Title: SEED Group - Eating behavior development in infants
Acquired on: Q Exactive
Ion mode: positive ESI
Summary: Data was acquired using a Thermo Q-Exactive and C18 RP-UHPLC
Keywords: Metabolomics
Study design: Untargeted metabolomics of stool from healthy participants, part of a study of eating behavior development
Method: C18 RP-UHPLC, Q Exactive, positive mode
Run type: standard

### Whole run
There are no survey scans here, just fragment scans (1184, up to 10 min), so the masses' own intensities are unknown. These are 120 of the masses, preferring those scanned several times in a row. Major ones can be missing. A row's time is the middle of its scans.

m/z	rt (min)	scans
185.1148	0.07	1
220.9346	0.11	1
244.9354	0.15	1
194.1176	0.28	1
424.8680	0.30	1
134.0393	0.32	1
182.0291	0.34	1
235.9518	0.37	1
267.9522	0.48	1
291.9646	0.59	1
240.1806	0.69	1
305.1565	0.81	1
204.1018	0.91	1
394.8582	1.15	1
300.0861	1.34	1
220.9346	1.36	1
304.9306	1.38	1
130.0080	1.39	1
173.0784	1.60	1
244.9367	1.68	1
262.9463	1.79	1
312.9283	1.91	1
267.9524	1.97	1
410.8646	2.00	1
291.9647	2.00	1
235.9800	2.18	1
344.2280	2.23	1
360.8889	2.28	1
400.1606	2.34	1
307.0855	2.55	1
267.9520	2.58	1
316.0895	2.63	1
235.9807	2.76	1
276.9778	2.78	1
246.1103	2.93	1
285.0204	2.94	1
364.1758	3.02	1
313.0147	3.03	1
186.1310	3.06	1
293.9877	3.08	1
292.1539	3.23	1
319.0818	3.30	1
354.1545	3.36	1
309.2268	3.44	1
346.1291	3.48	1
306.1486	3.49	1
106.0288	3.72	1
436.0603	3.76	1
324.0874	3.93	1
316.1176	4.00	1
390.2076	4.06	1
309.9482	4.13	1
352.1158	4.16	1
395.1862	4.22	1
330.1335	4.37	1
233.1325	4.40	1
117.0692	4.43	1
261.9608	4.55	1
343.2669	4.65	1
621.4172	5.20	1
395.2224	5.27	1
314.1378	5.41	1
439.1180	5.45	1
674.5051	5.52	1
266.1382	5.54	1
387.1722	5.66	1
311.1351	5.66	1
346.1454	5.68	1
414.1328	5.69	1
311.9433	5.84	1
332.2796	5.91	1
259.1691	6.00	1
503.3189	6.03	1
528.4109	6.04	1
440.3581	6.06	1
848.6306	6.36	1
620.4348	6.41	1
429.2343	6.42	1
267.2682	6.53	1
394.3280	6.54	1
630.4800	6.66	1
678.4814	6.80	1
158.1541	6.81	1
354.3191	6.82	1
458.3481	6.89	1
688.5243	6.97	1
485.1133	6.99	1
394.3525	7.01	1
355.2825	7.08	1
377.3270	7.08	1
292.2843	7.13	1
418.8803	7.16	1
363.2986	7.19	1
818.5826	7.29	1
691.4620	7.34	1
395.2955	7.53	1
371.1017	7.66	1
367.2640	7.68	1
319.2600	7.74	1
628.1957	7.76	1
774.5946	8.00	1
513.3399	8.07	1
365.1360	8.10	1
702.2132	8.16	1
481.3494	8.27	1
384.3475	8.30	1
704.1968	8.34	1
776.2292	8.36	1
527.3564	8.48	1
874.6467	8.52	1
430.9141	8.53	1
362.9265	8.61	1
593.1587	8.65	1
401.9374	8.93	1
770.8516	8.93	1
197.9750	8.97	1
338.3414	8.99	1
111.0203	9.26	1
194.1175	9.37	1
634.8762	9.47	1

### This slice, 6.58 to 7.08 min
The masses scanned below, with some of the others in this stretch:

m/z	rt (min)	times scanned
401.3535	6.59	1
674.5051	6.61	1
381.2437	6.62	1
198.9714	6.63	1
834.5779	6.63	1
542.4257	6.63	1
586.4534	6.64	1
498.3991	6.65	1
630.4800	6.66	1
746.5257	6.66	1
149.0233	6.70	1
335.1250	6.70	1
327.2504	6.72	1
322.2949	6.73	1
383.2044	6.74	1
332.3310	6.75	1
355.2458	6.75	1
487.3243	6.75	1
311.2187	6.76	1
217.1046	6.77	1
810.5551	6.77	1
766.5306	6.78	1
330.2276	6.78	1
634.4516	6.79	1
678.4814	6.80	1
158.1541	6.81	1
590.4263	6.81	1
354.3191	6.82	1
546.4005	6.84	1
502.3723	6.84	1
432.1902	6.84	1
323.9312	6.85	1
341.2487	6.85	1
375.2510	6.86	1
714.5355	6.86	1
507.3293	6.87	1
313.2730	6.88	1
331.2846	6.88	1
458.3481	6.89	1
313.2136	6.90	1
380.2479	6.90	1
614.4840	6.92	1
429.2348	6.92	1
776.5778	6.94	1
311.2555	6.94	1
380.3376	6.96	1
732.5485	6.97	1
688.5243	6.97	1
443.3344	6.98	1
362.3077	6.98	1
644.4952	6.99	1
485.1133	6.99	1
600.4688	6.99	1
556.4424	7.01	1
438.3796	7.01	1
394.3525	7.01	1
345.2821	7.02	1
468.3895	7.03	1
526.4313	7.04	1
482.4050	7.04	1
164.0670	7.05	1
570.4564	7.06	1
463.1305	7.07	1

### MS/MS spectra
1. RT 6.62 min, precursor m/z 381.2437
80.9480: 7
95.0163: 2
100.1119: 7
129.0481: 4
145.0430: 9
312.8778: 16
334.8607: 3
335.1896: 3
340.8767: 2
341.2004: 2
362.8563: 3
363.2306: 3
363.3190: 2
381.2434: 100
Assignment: Small ions: 100.1119 C6H14N+.

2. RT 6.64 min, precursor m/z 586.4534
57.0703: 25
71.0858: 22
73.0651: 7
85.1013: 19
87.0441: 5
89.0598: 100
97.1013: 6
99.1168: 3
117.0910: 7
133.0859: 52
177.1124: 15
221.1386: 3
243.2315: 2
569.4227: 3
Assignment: Tentatively CCCCCCCCCCCOCCOCCOCCOCCOCCOCCOCCOCCOCCO or a related isomer (C29H60O10, [M+NH4]+).
Annotated peaks: m/z 177.1124 C8H17O4+; m/z 133.0859 C6H13O3+; m/z 117.0910 C6H13O2+; m/z 97.1013 C7H13+; m/z 89.0598 C4H9O2+; m/z 87.0441 C4H7O2+; m/z 85.1013 C6H13+; m/z 73.0651 C4H9O+; m/z 71.0858 C5H11+; m/z 57.0703 C4H9+

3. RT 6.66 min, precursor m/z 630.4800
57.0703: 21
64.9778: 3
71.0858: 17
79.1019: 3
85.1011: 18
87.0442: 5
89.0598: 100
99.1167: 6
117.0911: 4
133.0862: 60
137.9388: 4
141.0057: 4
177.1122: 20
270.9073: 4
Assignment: Tentatively CCCCCCCCCCCOCCOCCOCCOCCOCCOCCOCCOCCOCCOCCO or a related isomer (C31H64O11, [M+NH4]+).
Annotated peaks: m/z 177.1122 C8H17O4+; m/z 133.0862 C6H13O3+; m/z 117.0911 C6H13O2+; m/z 99.1167 C7H15+; m/z 89.0598 C4H9O2+; m/z 87.0442 C4H7O2+; m/z 85.1011 C6H13+; m/z 71.0858 C5H11+; m/z 57.0703 C4H9+

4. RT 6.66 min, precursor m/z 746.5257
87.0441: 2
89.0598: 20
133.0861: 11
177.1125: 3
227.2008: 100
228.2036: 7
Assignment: [M+NH4]+ of C36H72O14; probably CCCCCCCCCCCC(=O)OCCOCCOCCOCCOCCOCCOCCOCCOCCOCCOCCOCCO or a near isomer. Likely class: Fatty Acyls.
Annotated peaks: m/z 227.2008 C14H27O2+; m/z 133.0861 C6H13O3+; m/z 89.0598 C4H9O2+

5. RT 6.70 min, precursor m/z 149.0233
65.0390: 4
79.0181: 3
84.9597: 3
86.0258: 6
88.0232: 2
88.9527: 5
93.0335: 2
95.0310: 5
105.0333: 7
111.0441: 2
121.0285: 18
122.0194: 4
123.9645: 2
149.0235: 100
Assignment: Composition C8H5O3+; not identified further.
Annotated peaks: m/z 149.0235 precursor; m/z 121.0285 C7H5O2+ (loss of CO); m/z 105.0333 C7H5O+ (loss of CO2); m/z 93.0335 C6H5O+ (loss of C2O2); m/z 79.0181 C5H3O+ (loss of C3H2O2); m/z 65.0390 C5H5+ (loss of C3O3)

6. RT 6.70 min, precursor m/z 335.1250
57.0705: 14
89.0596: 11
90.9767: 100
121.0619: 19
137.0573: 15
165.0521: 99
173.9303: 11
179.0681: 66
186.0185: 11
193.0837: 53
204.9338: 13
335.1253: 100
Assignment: Ion formula probably C19H20NaO4+. This ion alone may not settle the call.
Annotated peaks: m/z 335.1253 precursor; m/z 193.0837 C9H14NaO3+; m/z 179.0681 C8H12NaO3+; m/z 165.0521 C7H10NaO3+; m/z 137.0573 C6H10NaO2+; m/z 121.0619 C6H10NaO+; m/z 57.0705 C4H9+

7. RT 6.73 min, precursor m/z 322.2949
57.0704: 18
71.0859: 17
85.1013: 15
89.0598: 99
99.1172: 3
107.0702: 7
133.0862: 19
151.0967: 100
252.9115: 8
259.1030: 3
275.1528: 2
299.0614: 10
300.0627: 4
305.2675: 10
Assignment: Tentatively 2-[2-(2-undecoxyethoxy)ethoxy]ethanol, CCCCCCCCCCCOCCOCCOCCO or a related isomer (C17H36O4, [M+NH4]+).
Possible structures for C17H36O4 [M+NH4]+ (probability): 2-[2-(2-undecoxyethoxy)ethoxy]ethanol, CCCCCCCCCCCOCCOCCOCCO, p=0.42; none of these, p=0.58
Annotated peaks: m/z 305.2675 C17H37O4+ (loss of NH3); m/z 151.0967 C6H15O4+; m/z 107.0702 C4H11O3+; m/z 85.1013 C6H13+; m/z 71.0859 C5H11+; m/z 57.0704 C4H9+

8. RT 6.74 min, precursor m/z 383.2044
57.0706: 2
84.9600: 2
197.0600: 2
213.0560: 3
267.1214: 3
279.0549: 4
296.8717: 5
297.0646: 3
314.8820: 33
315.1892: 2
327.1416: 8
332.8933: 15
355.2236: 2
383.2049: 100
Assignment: Ion formula probably C18H32NaO7+. This spectrum alone may not be enough to confirm it.

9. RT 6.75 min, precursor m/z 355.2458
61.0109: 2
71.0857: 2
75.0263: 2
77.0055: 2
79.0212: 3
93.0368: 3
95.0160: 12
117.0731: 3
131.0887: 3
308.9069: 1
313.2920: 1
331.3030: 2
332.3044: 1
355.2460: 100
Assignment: Composition C18H36NaO5+; not identified further. This ion alone may not settle the call.

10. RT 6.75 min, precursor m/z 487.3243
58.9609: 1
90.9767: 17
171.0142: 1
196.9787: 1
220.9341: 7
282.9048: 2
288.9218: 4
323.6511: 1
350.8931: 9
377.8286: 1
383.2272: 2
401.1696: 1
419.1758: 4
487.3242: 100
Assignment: Ion formula probably C24H48NaO8+. This ion alone may not settle the call.

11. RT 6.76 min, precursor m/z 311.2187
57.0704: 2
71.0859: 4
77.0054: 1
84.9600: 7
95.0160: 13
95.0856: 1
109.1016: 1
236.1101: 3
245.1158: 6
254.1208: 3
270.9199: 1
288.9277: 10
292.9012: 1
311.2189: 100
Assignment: Small ions: 109.1016 C8H13+, 95.0856 C7H11+, 71.0859 C5H11+, 57.0704 C4H9+.

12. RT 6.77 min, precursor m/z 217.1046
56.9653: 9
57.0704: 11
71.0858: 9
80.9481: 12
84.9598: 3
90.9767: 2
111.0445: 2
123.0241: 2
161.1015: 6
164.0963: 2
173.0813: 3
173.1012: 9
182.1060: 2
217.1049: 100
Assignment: Small ions: 71.0858 C5H11+, 57.0704 C4H9+.

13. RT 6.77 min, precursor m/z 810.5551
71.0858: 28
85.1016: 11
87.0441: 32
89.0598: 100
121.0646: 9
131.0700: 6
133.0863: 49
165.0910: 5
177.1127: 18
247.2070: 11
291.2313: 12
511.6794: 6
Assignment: Likely formula C41H76O14 ([M+NH4]+, ion C41H80NO14+).
Possible structures for C41H76O14 [M+NH4]+ (probability): CCCCCCCCCc1ccc(OCCOCCOCCOCCOCCOCCOCCOCCOCCOCCOCCOCCOCCO)cc1, p=0.44; CCCCCC(C)(CC)c1ccc(OCCOCCOCCOCCOCCOCCOCCOCCOCCOCCOCCOCCOCCO)cc1, p=0.04; CCCCCCC(C)(C)c1ccc(OCCOCCOCCOCCOCCOCCOCCOCCOCCOCCOCCOCCOCCO)cc1, p=0.04; CCC(C)CCC(CC)c1ccc(OCCOCCOCCOCCOCCOCCOCCOCCOCCOCCOCCOCCOCCO)cc1, p=0.03; none of these, p=0.45
Annotated peaks: m/z 291.2313 C19H31O2+; m/z 247.2070 C17H27O+; m/z 177.1127 C8H17O4+; m/z 165.0910 C10H13O2+; m/z 133.0863 C6H13O3+; m/z 131.0700 C6H11O3+; m/z 121.0646 C8H9O+; m/z 89.0598 C4H9O2+; m/z 87.0441 C4H7O2+; m/z 85.1016 C6H13+; m/z 71.0858 C5H11+

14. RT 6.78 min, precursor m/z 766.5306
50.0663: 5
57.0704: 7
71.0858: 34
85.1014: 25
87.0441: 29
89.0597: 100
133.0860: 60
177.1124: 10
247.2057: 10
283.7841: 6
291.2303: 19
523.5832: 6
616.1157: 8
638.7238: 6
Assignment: Tentatively CCCCCCCCCc1ccc(OCCOCCOCCOCCOCCOCCOCCOCCOCCOCCOCCOCCO)cc1 or a related isomer (C39H72O13, [M+NH4]+). Likely class: Phenol ethers.
Possible structures for C39H72O13 [M+NH4]+ (probability): CCCCCCCCCc1ccc(OCCOCCOCCOCCOCCOCCOCCOCCOCCOCCOCCOCCO)cc1, p=0.34; CCCCCCC(C)(C)c1ccc(OCCOCCOCCOCCOCCOCCOCCOCCOCCOCCOCCOCCO)cc1, p=0.10; CCC(C)CCC(CC)c1ccc(OCCOCCOCCOCCOCCOCCOCCOCCOCCOCCOCCOCCO)cc1, p=0.06; CCCCC(CCCC)c1ccc(OCCOCCOCCOCCOCCOCCOCCOCCOCCOCCOCCOCCO)cc1, p=0.03; none of these, p=0.47
Annotated peaks: m/z 291.2303 C19H31O2+; m/z 247.2057 C17H27O+; m/z 177.1124 C8H17O4+; m/z 133.0860 C6H13O3+; m/z 89.0597 C4H9O2+; m/z 87.0441 C4H7O2+; m/z 85.1014 C6H13+; m/z 71.0858 C5H11+; m/z 57.0704 C4H9+

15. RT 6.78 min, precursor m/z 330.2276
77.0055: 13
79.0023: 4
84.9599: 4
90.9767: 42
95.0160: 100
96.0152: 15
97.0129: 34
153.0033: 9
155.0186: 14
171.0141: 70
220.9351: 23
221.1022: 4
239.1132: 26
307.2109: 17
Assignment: Ion formula probably C17H32NO5+. This spectrum alone may not be enough to confirm it. Some main peaks are unassigned, so the spectrum may be mixed.

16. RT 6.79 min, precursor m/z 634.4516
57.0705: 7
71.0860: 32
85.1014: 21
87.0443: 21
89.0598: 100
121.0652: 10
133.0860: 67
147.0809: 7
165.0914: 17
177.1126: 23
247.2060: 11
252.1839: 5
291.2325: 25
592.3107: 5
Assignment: C33H60O10, seen as [M+NH4]+. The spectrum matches Nonoxynol-9, CCCCCCCCCc1ccc(OCCOCCOCCOCCOCCOCCOCCOCCOCCO)cc1 (MSI level 2).
Annotated peaks: m/z 291.2325 C19H31O2+ from *CCOCCOc1ccc(CCCCCCCCC)cc1; m/z 247.2060 C17H27O+ from *CCOc1ccc(CCCCCCCCC)cc1; m/z 177.1126 C8H17O4+ from *CCOCCOCCOCCO; m/z 165.0914 C10H13O2+; m/z 147.0809 C10H11O+; m/z 133.0860 C6H13O3+ from *CCOCCOCCO; m/z 121.0652 C8H9O+; m/z 89.0598 C4H9O2+ from *CCOCCO; m/z 87.0443 C4H7O2+; m/z 85.1014 C6H13+ from *CCCCCC; m/z 71.0860 C5H11+ from *CCCCC; m/z 57.0705 C4H9+ from *CCCC

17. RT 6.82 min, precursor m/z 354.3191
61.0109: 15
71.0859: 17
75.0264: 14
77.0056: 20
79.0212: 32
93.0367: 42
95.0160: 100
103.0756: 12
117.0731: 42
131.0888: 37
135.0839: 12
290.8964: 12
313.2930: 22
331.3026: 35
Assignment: Small ions: 71.0859 C5H11+.

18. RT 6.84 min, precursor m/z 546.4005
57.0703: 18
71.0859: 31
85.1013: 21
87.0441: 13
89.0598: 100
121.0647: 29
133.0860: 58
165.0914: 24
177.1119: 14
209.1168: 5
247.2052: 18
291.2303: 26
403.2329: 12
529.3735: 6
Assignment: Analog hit: Nonoxynol-9 | CCCCCCCCCc1ccc(OCCOCCOCCOCCOCCOCCOCCOCCOCCO)cc1 | [M+NH4]+ | delta -88.0524 | -C4H8O2. (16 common, 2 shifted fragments) That gives C29H52O8 ([M+NH4]+).
Annotated peaks: m/z 529.3735 C29H53O8+ (loss of NH3); m/z 403.2329 C20H35O8+; m/z 291.2303 C19H31O2+; m/z 247.2052 C17H27O+; m/z 209.1168 C12H17O3+; m/z 165.0914 C10H13O2+; m/z 121.0647 C8H9O+; m/z 87.0441 C4H7O2+; m/z 85.1013 C6H13+; m/z 71.0859 C5H11+; m/z 57.0703 C4H9+

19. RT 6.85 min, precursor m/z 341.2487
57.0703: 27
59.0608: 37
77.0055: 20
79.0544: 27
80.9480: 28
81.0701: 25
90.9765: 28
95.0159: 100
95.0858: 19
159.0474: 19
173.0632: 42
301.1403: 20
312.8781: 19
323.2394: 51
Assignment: Losses from the precursor: H2O to 323.2394. Small ions: 95.0858 C7H11+, 81.0701 C6H9+, 79.0544 C6H7+, 59.0608 C2H7N2+, 57.0703 C4H9+.

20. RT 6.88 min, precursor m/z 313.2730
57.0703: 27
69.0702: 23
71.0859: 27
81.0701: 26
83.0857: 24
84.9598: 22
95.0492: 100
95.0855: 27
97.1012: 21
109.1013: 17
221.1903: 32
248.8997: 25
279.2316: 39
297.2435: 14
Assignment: Likely formula C19H36O3 ([M+H]+, ion C19H37O3+).
Annotated peaks: m/z 297.2435 C18H33O3+ (loss of CH4); m/z 279.2316 C18H31O2+; m/z 109.1013 C8H13+; m/z 97.1012 C7H13+; m/z 95.0855 C7H11+; m/z 95.0492 C6H7O+; m/z 83.0857 C6H11+; m/z 81.0701 C6H9+; m/z 71.0859 C5H11+; m/z 69.0702 C5H9+; m/z 57.0703 C4H9+

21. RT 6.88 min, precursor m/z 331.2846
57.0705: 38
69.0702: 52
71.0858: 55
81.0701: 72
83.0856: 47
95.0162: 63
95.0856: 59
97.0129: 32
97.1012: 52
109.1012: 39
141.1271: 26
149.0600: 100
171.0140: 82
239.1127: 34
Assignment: Ion formula probably C19H39O4+.
Annotated peaks: m/z 141.1271 C9H17O+; m/z 109.1012 C8H13+; m/z 97.1012 C7H13+; m/z 95.0856 C7H11+; m/z 83.0856 C6H11+; m/z 81.0701 C6H9+; m/z 71.0858 C5H11+; m/z 69.0702 C5H9+; m/z 57.0705 C4H9+

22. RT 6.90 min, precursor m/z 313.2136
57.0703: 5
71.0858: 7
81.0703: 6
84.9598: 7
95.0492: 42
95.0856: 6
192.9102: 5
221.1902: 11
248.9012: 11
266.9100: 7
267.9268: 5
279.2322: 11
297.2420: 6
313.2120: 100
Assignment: Ranked ion formulas (unconfirmed): C21H29O2+, score 0.08. Small ions: 95.0856 C7H11+, 81.0703 C6H9+, 71.0858 C5H11+, 57.0703 C4H9+.

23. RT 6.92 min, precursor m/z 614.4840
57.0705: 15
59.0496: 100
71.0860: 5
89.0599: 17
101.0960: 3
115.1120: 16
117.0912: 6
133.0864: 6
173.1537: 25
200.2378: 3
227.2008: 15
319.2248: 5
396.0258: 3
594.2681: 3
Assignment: Likely formula C31H64O10 ([M+NH4]+, ion C31H68NO10+). Likely class: Organooxygen compounds.
Possible structures for C31H64O10 [M+NH4]+ (probability): CCCCOCC(C)OCC(C)OCC(C)OCC(C)OCC(C)OCC(C)OCC(C)OCC(C)OCC(C)O, p=0.46; CCCCOC(C)COC(C)COC(C)COC(C)COC(C)COC(C)COC(C)COC(C)COC(C)CO, p=0.09; none of these, p=0.45
Annotated peaks: m/z 319.2248 C20H31O3+; m/z 227.2008 C14H27O2+; m/z 173.1537 C10H21O2+; m/z 133.0864 C6H13O3+; m/z 117.0912 C6H13O2+; m/z 115.1120 C7H15O+; m/z 89.0599 C4H9O2+; m/z 71.0860 C5H11+; m/z 59.0496 C3H7O+; m/z 57.0705 C4H9+

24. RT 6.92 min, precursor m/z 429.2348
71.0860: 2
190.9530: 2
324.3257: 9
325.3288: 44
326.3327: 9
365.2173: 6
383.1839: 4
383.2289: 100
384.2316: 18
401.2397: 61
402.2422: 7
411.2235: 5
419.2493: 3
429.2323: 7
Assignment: Losses from the precursor: CO to 401.2397, CH2O2 to 383.2289.

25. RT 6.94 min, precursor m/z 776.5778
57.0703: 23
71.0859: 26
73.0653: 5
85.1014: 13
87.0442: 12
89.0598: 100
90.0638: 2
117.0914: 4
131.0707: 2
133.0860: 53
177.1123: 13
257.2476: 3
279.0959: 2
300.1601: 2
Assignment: Likely formula C38H78O14 ([M+NH4]+, ion C38H82NO14+).
Possible structures for C38H78O14 [M+NH4]+ (probability): CCCCCCCCCCCCOCCOCCOCCOCCOCCOCCOCCOCCOCCOCCOCCOCCOCCO, p=0.47; none of these, p=0.53
Annotated peaks: m/z 177.1123 C8H17O4+; m/z 133.0860 C6H13O3+; m/z 117.0914 C6H13O2+; m/z 89.0598 C4H9O2+; m/z 87.0442 C4H7O2+; m/z 85.1014 C6H13+; m/z 73.0653 C4H9O+; m/z 71.0859 C5H11+; m/z 57.0703 C4H9+

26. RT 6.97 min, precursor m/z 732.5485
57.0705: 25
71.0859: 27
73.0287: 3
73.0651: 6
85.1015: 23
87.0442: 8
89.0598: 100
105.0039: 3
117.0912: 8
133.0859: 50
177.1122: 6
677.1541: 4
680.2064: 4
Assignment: Likely formula C36H74O13 ([M+NH4]+, ion C36H78NO13+). Likely class: Organooxygen compounds.
Possible structures for C36H74O13 [M+NH4]+ (probability): CCCCCCCCCCCCOCCOCCOCCOCCOCCOCCOCCOCCOCCOCCOCCOCCO, p=0.46; none of these, p=0.54
Annotated peaks: m/z 177.1122 C8H17O4+; m/z 133.0859 C6H13O3+; m/z 117.0912 C6H13O2+; m/z 89.0598 C4H9O2+; m/z 87.0442 C4H7O2+; m/z 85.1015 C6H13+; m/z 73.0651 C4H9O+; m/z 71.0859 C5H11+; m/z 57.0705 C4H9+

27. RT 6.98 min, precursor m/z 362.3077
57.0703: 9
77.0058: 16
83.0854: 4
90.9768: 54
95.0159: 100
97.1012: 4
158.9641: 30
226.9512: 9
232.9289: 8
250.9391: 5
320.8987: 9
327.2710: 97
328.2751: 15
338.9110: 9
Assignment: Losses from the precursor: H2O + NH3 to 327.2710. Small ions: 57.0703 C4H9+.

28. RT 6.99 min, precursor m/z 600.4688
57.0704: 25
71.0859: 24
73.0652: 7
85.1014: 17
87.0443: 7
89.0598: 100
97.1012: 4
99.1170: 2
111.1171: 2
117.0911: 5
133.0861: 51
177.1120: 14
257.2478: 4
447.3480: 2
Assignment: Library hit: Polidocanol; C30H62O10; [M+NH4]+; C(COCCO)OCCOCCOCCOCCOCCOCCOCCOCCCCCCCCCCCC. Branching and double-bond position are not determined by this spectrum.
Annotated peaks: m/z 257.2478 C16H33O2+; m/z 177.1120 C8H17O4+; m/z 133.0861 C6H13O3+; m/z 117.0911 C6H13O2+; m/z 111.1171 C8H15+; m/z 99.1170 C7H15+; m/z 97.1012 C7H13+; m/z 89.0598 C4H9O2+; m/z 87.0443 C4H7O2+; m/z 85.1014 C6H13+; m/z 73.0652 C4H9O+; m/z 71.0859 C5H11+; m/z 57.0704 C4H9+

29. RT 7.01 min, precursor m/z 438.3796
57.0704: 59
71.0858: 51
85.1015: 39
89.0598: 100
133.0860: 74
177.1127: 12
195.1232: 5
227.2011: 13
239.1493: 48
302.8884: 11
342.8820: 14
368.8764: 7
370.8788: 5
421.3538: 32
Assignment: Likely formula C23H48O6 ([M+NH4]+, ion C23H52NO6+).
Annotated peaks: m/z 421.3538 C23H49O6+ (loss of NH3); m/z 239.1493 C10H23O6+; m/z 227.2011 C14H27O2+; m/z 195.1232 C8H19O5+; m/z 85.1015 C6H13+; m/z 71.0858 C5H11+; m/z 57.0704 C4H9+

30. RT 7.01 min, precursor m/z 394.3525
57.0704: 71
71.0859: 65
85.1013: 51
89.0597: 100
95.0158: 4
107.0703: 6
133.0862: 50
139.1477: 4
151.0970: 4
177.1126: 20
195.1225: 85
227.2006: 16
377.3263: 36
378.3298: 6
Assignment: Likely formula C21H44O5 ([M+NH4]+, ion C21H48NO5+).
Annotated peaks: m/z 377.3263 C21H45O5+ (loss of NH3); m/z 195.1225 C8H19O5+; m/z 107.0703 C4H11O3+; m/z 85.1013 C6H13+; m/z 71.0859 C5H11+; m/z 57.0704 C4H9+

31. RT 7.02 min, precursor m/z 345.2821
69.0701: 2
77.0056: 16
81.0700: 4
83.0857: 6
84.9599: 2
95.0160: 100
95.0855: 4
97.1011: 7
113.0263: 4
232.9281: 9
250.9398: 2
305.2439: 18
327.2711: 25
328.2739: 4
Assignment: Ranked ion formulas (unconfirmed): C20H41O2S+, score 0.85. If right, neutral C20H40O2S, [M+H]+. Assuming C20H41O2S+: fragment formulas: 327.2711 C20H39OS+, 97.1011 C7H13+, 95.0855 C7H11+, 95.0160 C2H7O2S+, 83.0857 C6H11+, 81.0700 C6H9+, 77.0056 C2H5OS+. Losses from the precursor: H2O to 327.2711.

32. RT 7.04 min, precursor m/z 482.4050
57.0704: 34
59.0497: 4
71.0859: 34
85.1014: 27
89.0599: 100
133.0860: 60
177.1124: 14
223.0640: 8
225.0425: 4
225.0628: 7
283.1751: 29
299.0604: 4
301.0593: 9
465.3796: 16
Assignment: Likely formula C25H52O7 ([M+NH4]+, ion C25H56NO7+). Likely class: Organooxygen compounds.
Annotated peaks: m/z 465.3796 C25H53O7+ (loss of NH3); m/z 283.1751 C12H27O7+; m/z 85.1014 C6H13+; m/z 71.0859 C5H11+; m/z 59.0497 C3H7O+; m/z 57.0704 C4H9+

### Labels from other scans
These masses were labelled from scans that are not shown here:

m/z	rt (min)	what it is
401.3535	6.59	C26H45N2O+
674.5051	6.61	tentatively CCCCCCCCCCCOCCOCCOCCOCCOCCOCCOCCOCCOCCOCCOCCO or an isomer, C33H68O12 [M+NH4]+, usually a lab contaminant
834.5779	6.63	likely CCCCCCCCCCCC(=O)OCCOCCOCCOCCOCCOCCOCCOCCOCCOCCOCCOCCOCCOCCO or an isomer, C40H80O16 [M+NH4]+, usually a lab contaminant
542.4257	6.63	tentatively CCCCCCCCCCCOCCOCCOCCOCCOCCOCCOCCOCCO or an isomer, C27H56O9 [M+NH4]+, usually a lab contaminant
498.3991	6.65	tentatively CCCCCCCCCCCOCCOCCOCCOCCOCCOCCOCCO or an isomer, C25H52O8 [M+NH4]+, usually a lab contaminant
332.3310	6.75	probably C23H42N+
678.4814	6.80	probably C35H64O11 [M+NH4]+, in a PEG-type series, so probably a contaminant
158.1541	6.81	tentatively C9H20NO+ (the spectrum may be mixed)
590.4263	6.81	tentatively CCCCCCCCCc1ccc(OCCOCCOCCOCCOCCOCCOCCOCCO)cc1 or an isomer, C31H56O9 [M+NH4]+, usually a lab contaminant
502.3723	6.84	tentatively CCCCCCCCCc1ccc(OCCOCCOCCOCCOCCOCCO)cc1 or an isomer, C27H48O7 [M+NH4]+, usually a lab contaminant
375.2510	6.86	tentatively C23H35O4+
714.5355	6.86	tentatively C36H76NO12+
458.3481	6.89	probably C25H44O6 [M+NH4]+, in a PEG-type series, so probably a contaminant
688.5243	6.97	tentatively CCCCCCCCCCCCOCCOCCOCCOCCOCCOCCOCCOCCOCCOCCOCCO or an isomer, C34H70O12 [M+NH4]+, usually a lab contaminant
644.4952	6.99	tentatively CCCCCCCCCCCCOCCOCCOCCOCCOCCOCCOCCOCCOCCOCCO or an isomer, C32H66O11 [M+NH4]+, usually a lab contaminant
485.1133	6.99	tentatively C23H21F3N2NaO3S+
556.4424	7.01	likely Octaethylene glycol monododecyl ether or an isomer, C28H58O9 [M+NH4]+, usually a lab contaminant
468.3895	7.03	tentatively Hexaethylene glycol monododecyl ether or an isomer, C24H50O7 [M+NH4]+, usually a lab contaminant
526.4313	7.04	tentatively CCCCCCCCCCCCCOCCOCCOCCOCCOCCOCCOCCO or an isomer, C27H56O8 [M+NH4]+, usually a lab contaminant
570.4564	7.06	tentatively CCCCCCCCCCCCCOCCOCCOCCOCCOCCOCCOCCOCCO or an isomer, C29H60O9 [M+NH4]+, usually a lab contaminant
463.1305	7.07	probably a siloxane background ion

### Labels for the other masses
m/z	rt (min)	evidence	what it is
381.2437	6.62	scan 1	unlabelled
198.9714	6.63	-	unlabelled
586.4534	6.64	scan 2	tentatively CCCCCCCCCCCOCCOCCOCCOCCOCCOCCOCCOCCOCCO or an isomer, C29H60O10 [M+NH4]+, usually a lab contaminant
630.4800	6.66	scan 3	tentatively CCCCCCCCCCCOCCOCCOCCOCCOCCOCCOCCOCCOCCOCCO or an isomer, C31H64O11 [M+NH4]+, usually a lab contaminant
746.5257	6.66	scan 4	likely CCCCCCCCCCCC(=O)OCCOCCOCCOCCOCCOCCOCCOCCOCCOCCOCCOCCO or an isomer, C36H72O14 [M+NH4]+, usually a lab contaminant
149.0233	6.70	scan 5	C8H5O3+
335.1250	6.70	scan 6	tentatively C19H20NaO4+
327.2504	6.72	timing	probably [M+Na]+ of the molecule that gives 322.2949 (tentatively 2-[2-(2-undecoxyethoxy)ethoxy]ethanol or an isomer), usually a lab contaminant
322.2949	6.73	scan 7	tentatively 2-[2-(2-undecoxyethoxy)ethoxy]ethanol or an isomer, C17H36O4 [M+NH4]+, usually a lab contaminant
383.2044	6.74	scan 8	tentatively C18H32NaO7+
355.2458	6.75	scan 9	probably C18H36NaO5+
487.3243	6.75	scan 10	tentatively C24H48NaO8+
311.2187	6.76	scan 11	unlabelled
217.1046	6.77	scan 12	unlabelled
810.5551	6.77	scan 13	probably C41H76O14 [M+NH4]+
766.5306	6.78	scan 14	tentatively CCCCCCCCCc1ccc(OCCOCCOCCOCCOCCOCCOCCOCCOCCOCCOCCOCCO)cc1 or an isomer, C39H72O13 [M+NH4]+, usually a lab contaminant
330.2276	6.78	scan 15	tentatively C17H32NO5+ (the spectrum may be mixed)
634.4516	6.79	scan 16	putatively Nonoxynol-9, C33H60O10 [M+NH4]+, usually a lab contaminant
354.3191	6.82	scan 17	unlabelled
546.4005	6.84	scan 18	probably C29H52O8 [M+NH4]+, in a PEG-type series, so probably a contaminant
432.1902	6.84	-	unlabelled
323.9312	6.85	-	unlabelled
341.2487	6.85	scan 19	unlabelled
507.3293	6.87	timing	probably [M+Na]+ of the molecule that gives 502.3723 (tentatively CCCCCCCCCc1ccc(OCCOCCOCCOCCOCCOCCO)cc1 or an isomer), usually a lab contaminant
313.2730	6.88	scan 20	probably C19H36O3 [M+H]+
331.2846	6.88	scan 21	tentatively C19H39O4+
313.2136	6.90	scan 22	unlabelled
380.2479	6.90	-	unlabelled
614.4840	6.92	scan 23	probably C31H64O10 [M+NH4]+, in a PEG-type series, so probably a contaminant
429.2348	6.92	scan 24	unlabelled
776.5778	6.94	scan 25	probably C38H78O14 [M+NH4]+
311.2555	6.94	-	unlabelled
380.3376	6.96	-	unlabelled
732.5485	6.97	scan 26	probably C36H74O13 [M+NH4]+
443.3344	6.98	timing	probably [M+Na]+ of the molecule that gives 438.3796 (C23H48O6), in a PEG-type series, so probably a contaminant
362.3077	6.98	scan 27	unlabelled
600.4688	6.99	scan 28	putatively Polidocanol or an isomer, C30H62O10 [M+NH4]+, usually a lab contaminant
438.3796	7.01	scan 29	probably C23H48O6 [M+NH4]+, in a PEG-type series, so probably a contaminant
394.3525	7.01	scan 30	probably C21H44O5 [M+NH4]+, in a PEG-type series, so probably a contaminant
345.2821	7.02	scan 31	unlabelled
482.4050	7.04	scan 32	probably C25H52O7 [M+NH4]+, in a PEG-type series, so probably a contaminant
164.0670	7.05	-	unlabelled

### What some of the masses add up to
- At 6.73 min, 2 masses probably come from one molecule, tentatively 2-[2-(2-undecoxyethoxy)ethoxy]ethanol or an isomer (C17H36O4), usually a lab contaminant: 322.2949 [M+NH4]+ and 327.2504 [M+Na]+.
- At 6.84 min, 2 masses probably come from one molecule, tentatively CCCCCCCCCc1ccc(OCCOCCOCCOCCOCCOCCO)cc1 or an isomer (C27H48O7), usually a lab contaminant: 502.3723 [M+NH4]+ and 507.3293 [M+Na]+.
- At 7.01 min, 2 masses probably come from one molecule, C23H48O6, in a PEG-type series, so probably a contaminant: 438.3796 [M+NH4]+ and 443.3344 [M+Na]+.